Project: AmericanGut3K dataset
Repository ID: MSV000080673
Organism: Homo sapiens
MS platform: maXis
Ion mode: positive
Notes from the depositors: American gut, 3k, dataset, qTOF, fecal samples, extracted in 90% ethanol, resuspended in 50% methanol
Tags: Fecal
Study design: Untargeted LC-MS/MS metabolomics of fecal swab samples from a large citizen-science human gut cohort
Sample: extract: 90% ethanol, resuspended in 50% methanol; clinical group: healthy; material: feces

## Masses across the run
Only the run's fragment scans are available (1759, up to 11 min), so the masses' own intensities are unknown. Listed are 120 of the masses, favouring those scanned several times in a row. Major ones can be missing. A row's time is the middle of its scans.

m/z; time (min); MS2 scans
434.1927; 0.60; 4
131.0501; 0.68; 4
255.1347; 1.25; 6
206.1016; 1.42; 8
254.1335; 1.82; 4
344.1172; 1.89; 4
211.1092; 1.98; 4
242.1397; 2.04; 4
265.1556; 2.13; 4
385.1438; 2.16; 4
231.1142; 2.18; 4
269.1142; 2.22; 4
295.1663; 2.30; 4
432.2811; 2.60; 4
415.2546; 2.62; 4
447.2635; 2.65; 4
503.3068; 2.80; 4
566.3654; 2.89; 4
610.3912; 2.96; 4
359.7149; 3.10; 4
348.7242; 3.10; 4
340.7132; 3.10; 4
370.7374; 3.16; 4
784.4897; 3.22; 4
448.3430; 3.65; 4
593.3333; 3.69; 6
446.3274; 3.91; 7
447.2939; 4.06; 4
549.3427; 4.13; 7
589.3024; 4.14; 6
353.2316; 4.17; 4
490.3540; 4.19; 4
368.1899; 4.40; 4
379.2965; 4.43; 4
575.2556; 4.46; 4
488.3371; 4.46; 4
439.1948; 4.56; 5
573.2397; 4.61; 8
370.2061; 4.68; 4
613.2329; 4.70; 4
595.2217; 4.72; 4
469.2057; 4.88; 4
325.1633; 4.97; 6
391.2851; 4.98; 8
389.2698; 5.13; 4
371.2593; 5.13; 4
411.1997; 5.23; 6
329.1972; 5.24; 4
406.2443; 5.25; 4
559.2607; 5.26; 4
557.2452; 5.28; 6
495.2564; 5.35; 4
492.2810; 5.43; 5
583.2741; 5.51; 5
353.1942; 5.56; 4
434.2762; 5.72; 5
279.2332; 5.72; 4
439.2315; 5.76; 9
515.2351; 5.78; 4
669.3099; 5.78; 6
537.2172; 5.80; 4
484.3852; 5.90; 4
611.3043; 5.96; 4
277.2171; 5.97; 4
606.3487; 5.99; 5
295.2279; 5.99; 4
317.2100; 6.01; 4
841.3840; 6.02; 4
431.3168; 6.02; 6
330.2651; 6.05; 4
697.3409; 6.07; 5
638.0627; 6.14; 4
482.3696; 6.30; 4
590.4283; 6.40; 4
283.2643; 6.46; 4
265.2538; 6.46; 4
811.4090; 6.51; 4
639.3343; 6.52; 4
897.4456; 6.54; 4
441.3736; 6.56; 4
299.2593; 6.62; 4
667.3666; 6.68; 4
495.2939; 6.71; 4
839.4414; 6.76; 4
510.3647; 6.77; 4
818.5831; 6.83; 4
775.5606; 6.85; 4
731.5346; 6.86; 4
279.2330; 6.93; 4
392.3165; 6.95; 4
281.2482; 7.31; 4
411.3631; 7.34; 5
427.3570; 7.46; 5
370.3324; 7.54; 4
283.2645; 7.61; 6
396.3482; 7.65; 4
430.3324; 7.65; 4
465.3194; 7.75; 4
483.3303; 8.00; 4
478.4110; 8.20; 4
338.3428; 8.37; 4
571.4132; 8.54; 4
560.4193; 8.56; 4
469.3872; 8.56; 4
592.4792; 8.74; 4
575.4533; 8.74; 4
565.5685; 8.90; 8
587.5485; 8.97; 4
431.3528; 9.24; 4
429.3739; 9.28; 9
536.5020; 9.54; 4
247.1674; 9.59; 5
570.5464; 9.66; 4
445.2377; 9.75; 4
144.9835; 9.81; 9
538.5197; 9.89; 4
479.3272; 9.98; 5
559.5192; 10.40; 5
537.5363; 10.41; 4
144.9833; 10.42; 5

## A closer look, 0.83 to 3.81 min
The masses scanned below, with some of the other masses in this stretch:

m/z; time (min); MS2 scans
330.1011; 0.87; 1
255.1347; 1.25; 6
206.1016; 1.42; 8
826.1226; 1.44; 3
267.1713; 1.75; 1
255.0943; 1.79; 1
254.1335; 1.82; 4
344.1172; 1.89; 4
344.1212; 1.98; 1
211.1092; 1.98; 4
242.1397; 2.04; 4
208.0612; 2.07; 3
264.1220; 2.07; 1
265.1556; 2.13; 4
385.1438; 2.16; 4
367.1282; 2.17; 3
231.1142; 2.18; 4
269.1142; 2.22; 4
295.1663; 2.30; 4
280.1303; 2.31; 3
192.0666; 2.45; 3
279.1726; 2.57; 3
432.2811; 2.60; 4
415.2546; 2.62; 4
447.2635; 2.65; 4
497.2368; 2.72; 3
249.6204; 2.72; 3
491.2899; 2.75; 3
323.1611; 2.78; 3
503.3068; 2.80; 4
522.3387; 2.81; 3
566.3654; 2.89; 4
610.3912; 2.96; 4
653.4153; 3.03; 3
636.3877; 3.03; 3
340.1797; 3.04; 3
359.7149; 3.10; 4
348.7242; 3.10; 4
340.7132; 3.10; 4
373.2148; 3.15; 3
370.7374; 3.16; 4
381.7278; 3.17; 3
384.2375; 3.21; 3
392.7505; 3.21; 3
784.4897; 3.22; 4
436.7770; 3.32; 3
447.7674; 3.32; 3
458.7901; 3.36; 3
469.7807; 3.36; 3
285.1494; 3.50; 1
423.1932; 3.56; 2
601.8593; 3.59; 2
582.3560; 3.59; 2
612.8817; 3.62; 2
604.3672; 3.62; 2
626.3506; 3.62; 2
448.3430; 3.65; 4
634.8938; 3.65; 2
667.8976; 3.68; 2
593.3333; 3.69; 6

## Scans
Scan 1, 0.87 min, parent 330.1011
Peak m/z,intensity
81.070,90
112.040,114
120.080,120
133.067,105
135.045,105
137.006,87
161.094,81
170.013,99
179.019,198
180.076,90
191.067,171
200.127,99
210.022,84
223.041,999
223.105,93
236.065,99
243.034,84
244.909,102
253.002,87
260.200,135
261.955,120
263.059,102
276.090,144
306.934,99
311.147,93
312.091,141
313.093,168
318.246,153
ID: Precursor loses H2O to 312.091. By mass alone: 112.040 C5H6NO2+, 81.070 C6H9+.

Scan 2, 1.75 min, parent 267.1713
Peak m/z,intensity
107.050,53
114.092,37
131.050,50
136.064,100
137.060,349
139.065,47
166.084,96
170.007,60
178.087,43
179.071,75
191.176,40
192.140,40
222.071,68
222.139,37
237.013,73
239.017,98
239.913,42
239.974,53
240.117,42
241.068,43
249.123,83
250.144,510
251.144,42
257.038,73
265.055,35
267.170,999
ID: By mass alone: 114.092 C6H12NO+, 107.050 C7H7O+.

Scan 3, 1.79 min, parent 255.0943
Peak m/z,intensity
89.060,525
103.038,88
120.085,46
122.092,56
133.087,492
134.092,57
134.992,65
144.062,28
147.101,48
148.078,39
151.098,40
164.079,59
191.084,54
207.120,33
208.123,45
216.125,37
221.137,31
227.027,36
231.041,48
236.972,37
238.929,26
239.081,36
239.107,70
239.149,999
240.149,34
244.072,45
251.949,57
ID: By mass alone: 89.060 C4H9O2+. Often a marker: 89.060 (polyethylene glycol unit); isomers are possible.

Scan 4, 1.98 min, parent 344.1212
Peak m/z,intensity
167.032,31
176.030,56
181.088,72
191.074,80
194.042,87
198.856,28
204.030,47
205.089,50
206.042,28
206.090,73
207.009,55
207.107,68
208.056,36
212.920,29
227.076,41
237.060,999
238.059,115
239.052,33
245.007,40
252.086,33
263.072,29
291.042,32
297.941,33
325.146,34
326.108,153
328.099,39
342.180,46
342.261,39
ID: No confident match or formula.

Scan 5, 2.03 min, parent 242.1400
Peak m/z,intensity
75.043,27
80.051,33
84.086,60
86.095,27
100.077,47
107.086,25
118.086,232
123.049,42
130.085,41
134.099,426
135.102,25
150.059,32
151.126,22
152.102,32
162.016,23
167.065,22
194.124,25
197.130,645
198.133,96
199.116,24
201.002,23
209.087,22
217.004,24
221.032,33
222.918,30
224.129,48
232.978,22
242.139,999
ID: Best ion formula, uncertain: C12H20NO4+. This scan alone may not settle the call.

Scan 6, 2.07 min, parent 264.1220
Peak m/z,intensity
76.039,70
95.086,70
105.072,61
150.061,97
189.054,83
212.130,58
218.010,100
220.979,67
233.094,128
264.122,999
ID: Best ion formula, uncertain: C12H19NNaO4+. Another ion of the same compound would help confirm this.

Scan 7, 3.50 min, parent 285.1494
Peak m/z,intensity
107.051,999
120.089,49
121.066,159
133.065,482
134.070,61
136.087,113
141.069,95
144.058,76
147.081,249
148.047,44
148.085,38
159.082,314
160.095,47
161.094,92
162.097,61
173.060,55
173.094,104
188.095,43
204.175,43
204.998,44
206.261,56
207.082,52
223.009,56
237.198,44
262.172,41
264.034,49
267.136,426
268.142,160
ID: Tentatively Enterodiol, OCC(Cc1cccc(O)c1)C(CO)Cc1cccc(O)c1 (C18H22O4, [M+H-H2O]+). Estimated probability 0.61.
Structure candidates, most likely first: 61% Enterodiol, OCC(Cc1cccc(O)c1)C(CO)Cc1cccc(O)c1 as [M+H-H2O]+; 21% Oc1cccc(CC2COCC2Cc2cccc(O)c2)c1 as [M+H]+; 18% other
Peak assignments: 107.051 C7H7O+; 121.066 C8H9O+; 133.065 C9H9O+; 147.081 C10H11O+; 159.082 C11H11O+; 173.060 C11H9O2+; 207.082 C15H11O+

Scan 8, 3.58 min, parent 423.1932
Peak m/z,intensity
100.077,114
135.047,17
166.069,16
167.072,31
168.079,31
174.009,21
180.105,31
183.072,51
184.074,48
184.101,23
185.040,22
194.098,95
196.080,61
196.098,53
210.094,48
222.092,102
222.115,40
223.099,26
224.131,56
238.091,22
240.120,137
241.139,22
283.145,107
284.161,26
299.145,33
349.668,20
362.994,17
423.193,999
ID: By mass alone: 100.077 C5H10NO+.

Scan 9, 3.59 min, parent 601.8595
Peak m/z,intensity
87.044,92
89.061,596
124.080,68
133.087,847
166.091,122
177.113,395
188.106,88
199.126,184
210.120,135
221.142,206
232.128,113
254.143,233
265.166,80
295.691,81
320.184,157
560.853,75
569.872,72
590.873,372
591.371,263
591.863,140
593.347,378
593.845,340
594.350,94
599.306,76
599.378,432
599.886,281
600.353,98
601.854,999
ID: By mass alone: 133.087 C6H13O3+, 89.061 C4H9O2+, 87.044 C4H7O2+. Often a marker: 133.087 (polyethylene glycol unit), 89.061 (polyethylene glycol unit); isomers are possible.

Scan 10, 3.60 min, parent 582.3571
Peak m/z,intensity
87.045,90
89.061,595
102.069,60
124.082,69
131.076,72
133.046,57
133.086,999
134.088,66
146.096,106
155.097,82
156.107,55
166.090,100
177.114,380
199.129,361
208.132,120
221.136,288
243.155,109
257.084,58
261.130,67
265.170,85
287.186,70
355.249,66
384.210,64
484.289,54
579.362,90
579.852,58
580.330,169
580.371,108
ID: By mass alone: 89.061 C4H9O2+, 87.045 C4H7O2+. Often a marker: 89.061 (polyethylene glycol unit); isomers are possible.

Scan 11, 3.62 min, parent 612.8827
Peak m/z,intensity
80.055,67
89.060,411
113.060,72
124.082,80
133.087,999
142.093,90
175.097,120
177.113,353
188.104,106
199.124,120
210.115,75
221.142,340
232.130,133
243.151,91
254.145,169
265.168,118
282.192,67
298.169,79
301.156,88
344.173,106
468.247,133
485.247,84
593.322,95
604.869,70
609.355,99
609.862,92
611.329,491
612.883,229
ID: By mass alone: 133.087 C6H13O3+, 89.060 C4H9O2+. Often a marker: 133.087 (polyethylene glycol unit), 89.060 (polyethylene glycol unit); isomers are possible.

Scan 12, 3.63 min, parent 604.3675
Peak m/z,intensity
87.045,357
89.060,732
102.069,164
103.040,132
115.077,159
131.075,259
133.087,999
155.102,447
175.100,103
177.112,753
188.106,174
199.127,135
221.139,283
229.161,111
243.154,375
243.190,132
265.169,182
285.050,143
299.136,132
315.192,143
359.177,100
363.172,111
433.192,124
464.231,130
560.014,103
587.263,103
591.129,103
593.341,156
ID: Best ion formula, uncertain: C30H54NO11+. This scan alone may not settle the call. Estimated probability 0.87.
Peak assignments: 87.045 C4H7O2+; 89.060 C4H9O2+; 103.040 C4H7O3+; 115.077 C6H11O2+; 133.087 C6H13O3+; 175.100 C11H13NO+•; 177.112 C8H17O4+; 221.139 C10H21O5+; 229.161 C16H21O+; 265.169 C15H23NO3+•; 285.050 C11H11NO8+•; 299.136 C11H23O9+

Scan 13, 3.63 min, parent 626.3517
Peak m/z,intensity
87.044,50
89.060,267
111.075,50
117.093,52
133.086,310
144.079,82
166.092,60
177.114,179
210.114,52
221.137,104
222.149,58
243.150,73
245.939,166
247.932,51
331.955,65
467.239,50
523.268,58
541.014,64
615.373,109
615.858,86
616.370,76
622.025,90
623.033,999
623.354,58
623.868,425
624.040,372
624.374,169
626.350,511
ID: By mass alone: 89.060 C4H9O2+, 87.044 C4H7O2+. Often a marker: 89.060 (polyethylene glycol unit); isomers are possible.

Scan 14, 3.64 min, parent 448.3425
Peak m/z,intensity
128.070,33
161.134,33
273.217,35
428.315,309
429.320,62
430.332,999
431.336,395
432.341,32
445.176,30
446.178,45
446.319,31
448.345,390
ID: Ion formula C27H46NO4+; adduct and structure open. This scan alone may not settle the call.

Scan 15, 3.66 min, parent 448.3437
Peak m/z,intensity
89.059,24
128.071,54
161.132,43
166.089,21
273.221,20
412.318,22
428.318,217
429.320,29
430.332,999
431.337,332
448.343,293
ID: Ion formula C27H46NO4+; adduct and structure open. This scan alone may not settle the call.

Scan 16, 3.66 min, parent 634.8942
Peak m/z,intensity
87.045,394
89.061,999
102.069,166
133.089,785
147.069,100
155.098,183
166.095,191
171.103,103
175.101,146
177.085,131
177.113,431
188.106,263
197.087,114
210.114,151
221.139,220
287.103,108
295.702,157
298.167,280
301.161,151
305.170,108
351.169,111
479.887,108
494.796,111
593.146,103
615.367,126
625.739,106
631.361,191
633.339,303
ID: By mass alone: 89.061 C4H9O2+, 87.045 C4H7O2+. Often a marker: 89.061 (polyethylene glycol unit); isomers are possible.

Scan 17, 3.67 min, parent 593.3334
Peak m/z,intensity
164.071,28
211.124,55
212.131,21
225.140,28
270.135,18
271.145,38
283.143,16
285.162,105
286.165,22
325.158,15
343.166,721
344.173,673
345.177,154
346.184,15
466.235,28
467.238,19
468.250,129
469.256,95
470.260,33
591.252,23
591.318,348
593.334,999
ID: Likely formula C33H44N4O6 ([M+H]+, ion C33H45N4O6+).

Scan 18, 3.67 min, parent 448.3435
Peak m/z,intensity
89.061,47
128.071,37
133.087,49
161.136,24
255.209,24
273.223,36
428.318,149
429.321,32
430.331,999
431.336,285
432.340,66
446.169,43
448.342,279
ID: Ion formula C27H46NO4+; adduct and structure open. This scan alone may not settle the call.

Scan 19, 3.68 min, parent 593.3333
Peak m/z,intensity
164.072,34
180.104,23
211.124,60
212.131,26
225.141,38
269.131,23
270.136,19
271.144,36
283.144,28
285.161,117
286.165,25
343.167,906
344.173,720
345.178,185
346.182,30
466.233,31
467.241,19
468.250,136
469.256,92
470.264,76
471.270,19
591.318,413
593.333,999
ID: Likely formula C33H44N4O6 ([M+H]+, ion C33H45N4O6+).

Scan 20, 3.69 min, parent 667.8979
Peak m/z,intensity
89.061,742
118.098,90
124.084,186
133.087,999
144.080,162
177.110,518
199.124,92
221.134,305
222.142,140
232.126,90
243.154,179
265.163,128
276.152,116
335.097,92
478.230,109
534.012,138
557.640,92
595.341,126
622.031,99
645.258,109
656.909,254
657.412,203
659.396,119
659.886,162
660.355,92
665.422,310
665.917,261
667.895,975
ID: By mass alone: 133.087 C6H13O3+, 118.098 C4H12N3O+, 89.061 C4H9O2+. Often a marker: 133.087 (polyethylene glycol unit), 89.061 (polyethylene glycol unit); isomers are possible.

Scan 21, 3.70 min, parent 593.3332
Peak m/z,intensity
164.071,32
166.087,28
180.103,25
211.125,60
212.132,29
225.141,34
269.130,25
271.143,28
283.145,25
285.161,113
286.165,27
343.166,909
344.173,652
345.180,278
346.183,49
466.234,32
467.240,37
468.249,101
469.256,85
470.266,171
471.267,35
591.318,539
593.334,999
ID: Likely formula C33H44N4O6 ([M+H]+, ion C33H45N4O6+). Estimated probability 0.86.
Structure candidates for C33H44N4O6 [M+H]+, most likely first: 12% CCC1=C(C)C(=O)NC1CC1=NC(=Cc2[nH]c(CC3NC(=O)C(CC)C3C)c(C)c2CCC(=O)O)C(CCC(=O)O)=C1C (in silico); 4% CCC=C(C)C(Cc1[nH]c(C=C2N=C(CC3NC(=O)C(C)=C3CC)C(C)=C2CCC(=O)O)c(CCC(=O)O)c1C)NC=O; 84% other
Peak assignments: 211.125 C14H15N2+; 285.161 C17H21N2O2+; 343.166 C19H23N2O4+; 344.173 C14H24N4O6+•; 345.180 C14H25N4O6+; 470.266 C26H36N3O5+; 593.334 precursor

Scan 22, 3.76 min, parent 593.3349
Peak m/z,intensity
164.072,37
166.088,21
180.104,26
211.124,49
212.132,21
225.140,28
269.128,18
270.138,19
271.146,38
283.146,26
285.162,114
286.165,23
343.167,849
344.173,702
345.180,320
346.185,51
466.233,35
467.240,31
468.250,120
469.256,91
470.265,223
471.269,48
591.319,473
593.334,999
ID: Likely formula C33H44N4O6 ([M+H]+, ion C33H45N4O6+). Estimated probability 0.87. Likely class: Tetrapyrroles and derivatives.
Structure candidates for C33H44N4O6 [M+H]+, most likely first: 12% CCC1=C(C)C(=O)NC1CC1=NC(=Cc2[nH]c(CC3NC(=O)C(CC)C3C)c(C)c2CCC(=O)O)C(CCC(=O)O)=C1C (in silico); 4% CCC=C(C)C(Cc1[nH]c(C=C2N=C(CC3NC(=O)C(C)=C3CC)C(C)=C2CCC(=O)O)c(CCC(=O)O)c1C)NC=O; 84% other
Peak assignments: 164.072 C9H10NO2+; 211.124 C14H15N2+; 271.146 C16H19N2O2+; 285.162 C17H21N2O2+; 343.167 C19H23N2O4+; 344.173 C14H24N4O6+•; 345.180 C14H25N4O6+; 468.250 C26H34N3O5+; 593.334 precursor

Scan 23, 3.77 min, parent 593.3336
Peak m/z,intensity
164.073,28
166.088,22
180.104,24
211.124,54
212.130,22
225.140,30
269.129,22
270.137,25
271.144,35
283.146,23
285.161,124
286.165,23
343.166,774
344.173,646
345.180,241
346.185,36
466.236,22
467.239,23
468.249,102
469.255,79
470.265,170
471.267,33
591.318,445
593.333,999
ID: Likely formula C33H44N4O6 ([M+H]+, ion C33H45N4O6+).

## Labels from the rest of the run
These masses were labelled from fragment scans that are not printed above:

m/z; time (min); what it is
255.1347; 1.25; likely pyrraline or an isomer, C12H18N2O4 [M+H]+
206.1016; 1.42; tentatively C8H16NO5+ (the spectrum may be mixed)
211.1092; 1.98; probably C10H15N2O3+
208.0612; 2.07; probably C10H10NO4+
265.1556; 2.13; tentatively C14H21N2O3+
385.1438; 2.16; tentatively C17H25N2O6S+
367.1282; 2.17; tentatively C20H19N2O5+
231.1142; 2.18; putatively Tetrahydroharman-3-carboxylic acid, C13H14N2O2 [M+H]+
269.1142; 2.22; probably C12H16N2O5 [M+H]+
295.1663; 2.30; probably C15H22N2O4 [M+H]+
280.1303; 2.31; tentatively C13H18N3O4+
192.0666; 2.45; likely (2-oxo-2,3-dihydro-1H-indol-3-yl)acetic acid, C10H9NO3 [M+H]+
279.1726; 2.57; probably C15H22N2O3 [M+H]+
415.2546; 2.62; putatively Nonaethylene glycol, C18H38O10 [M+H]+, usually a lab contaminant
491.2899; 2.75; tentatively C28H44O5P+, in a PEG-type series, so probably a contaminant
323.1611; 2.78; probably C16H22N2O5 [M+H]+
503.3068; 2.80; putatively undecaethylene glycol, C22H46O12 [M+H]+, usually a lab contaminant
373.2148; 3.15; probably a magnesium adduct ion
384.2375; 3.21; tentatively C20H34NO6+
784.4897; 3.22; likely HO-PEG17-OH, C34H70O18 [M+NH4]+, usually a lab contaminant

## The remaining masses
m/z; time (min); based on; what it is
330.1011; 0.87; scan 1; unlabelled
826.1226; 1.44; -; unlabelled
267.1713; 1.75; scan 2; unlabelled
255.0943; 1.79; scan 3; unlabelled
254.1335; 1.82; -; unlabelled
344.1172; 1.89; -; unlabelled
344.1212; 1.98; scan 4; unlabelled
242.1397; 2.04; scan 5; tentatively C12H20NO4+
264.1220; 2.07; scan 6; tentatively C12H19NNaO4+
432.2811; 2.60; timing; probably [M+NH4]+ of the molecule that gives 415.2546 (putatively Nonaethylene glycol), usually a lab contaminant
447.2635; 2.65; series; probably a PEG-type polymer or detergent, in a series with steps of C2H4O
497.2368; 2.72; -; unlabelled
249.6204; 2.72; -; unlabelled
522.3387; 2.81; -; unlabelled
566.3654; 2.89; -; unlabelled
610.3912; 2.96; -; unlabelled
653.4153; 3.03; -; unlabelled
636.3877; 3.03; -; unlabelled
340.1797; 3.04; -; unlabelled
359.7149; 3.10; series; probably a PEG-type polymer or detergent, in a series with steps of C2H4O
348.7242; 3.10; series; probably a PEG-type polymer or detergent, in a series with steps of C2H4O
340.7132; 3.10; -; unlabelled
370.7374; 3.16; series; probably a PEG-type polymer or detergent, in a series with steps of C2H4O
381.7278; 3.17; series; probably a PEG-type polymer or detergent, in a series with steps of C2H4O
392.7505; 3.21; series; probably a PEG-type polymer or detergent, in a series with steps of C2H4O
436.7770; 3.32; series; probably a PEG-type polymer or detergent, in a series with steps of C2H4O
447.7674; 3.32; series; probably a PEG-type polymer or detergent, in a series with steps of C2H4O
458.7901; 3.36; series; probably a PEG-type polymer or detergent, in a series with steps of C2H4O
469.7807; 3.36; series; probably a PEG-type polymer or detergent, in a series with steps of C2H4O
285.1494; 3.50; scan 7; tentatively Enterodiol, C18H22O4 [M+H-H2O]+
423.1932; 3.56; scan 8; unlabelled
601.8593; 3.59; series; probably a PEG-type polymer or detergent, in a series with steps of C2H4O
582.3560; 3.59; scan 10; unlabelled
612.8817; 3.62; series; probably a PEG-type polymer or detergent, in a series with steps of C2H4O
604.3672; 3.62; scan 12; tentatively C30H54NO11+
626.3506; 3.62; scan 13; unlabelled
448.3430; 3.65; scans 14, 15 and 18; probably C27H46NO4+
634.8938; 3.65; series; probably a PEG-type polymer or detergent, in a series with steps of C2H4O
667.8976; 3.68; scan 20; unlabelled
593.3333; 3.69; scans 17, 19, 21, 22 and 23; probably C33H44N4O6 [M+H]+

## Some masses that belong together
- At 2.62 min, 2 masses probably come from one molecule, putatively Nonaethylene glycol (C18H38O10), usually a lab contaminant: 415.2546 [M+H]+ and 432.2811 [M+NH4]+.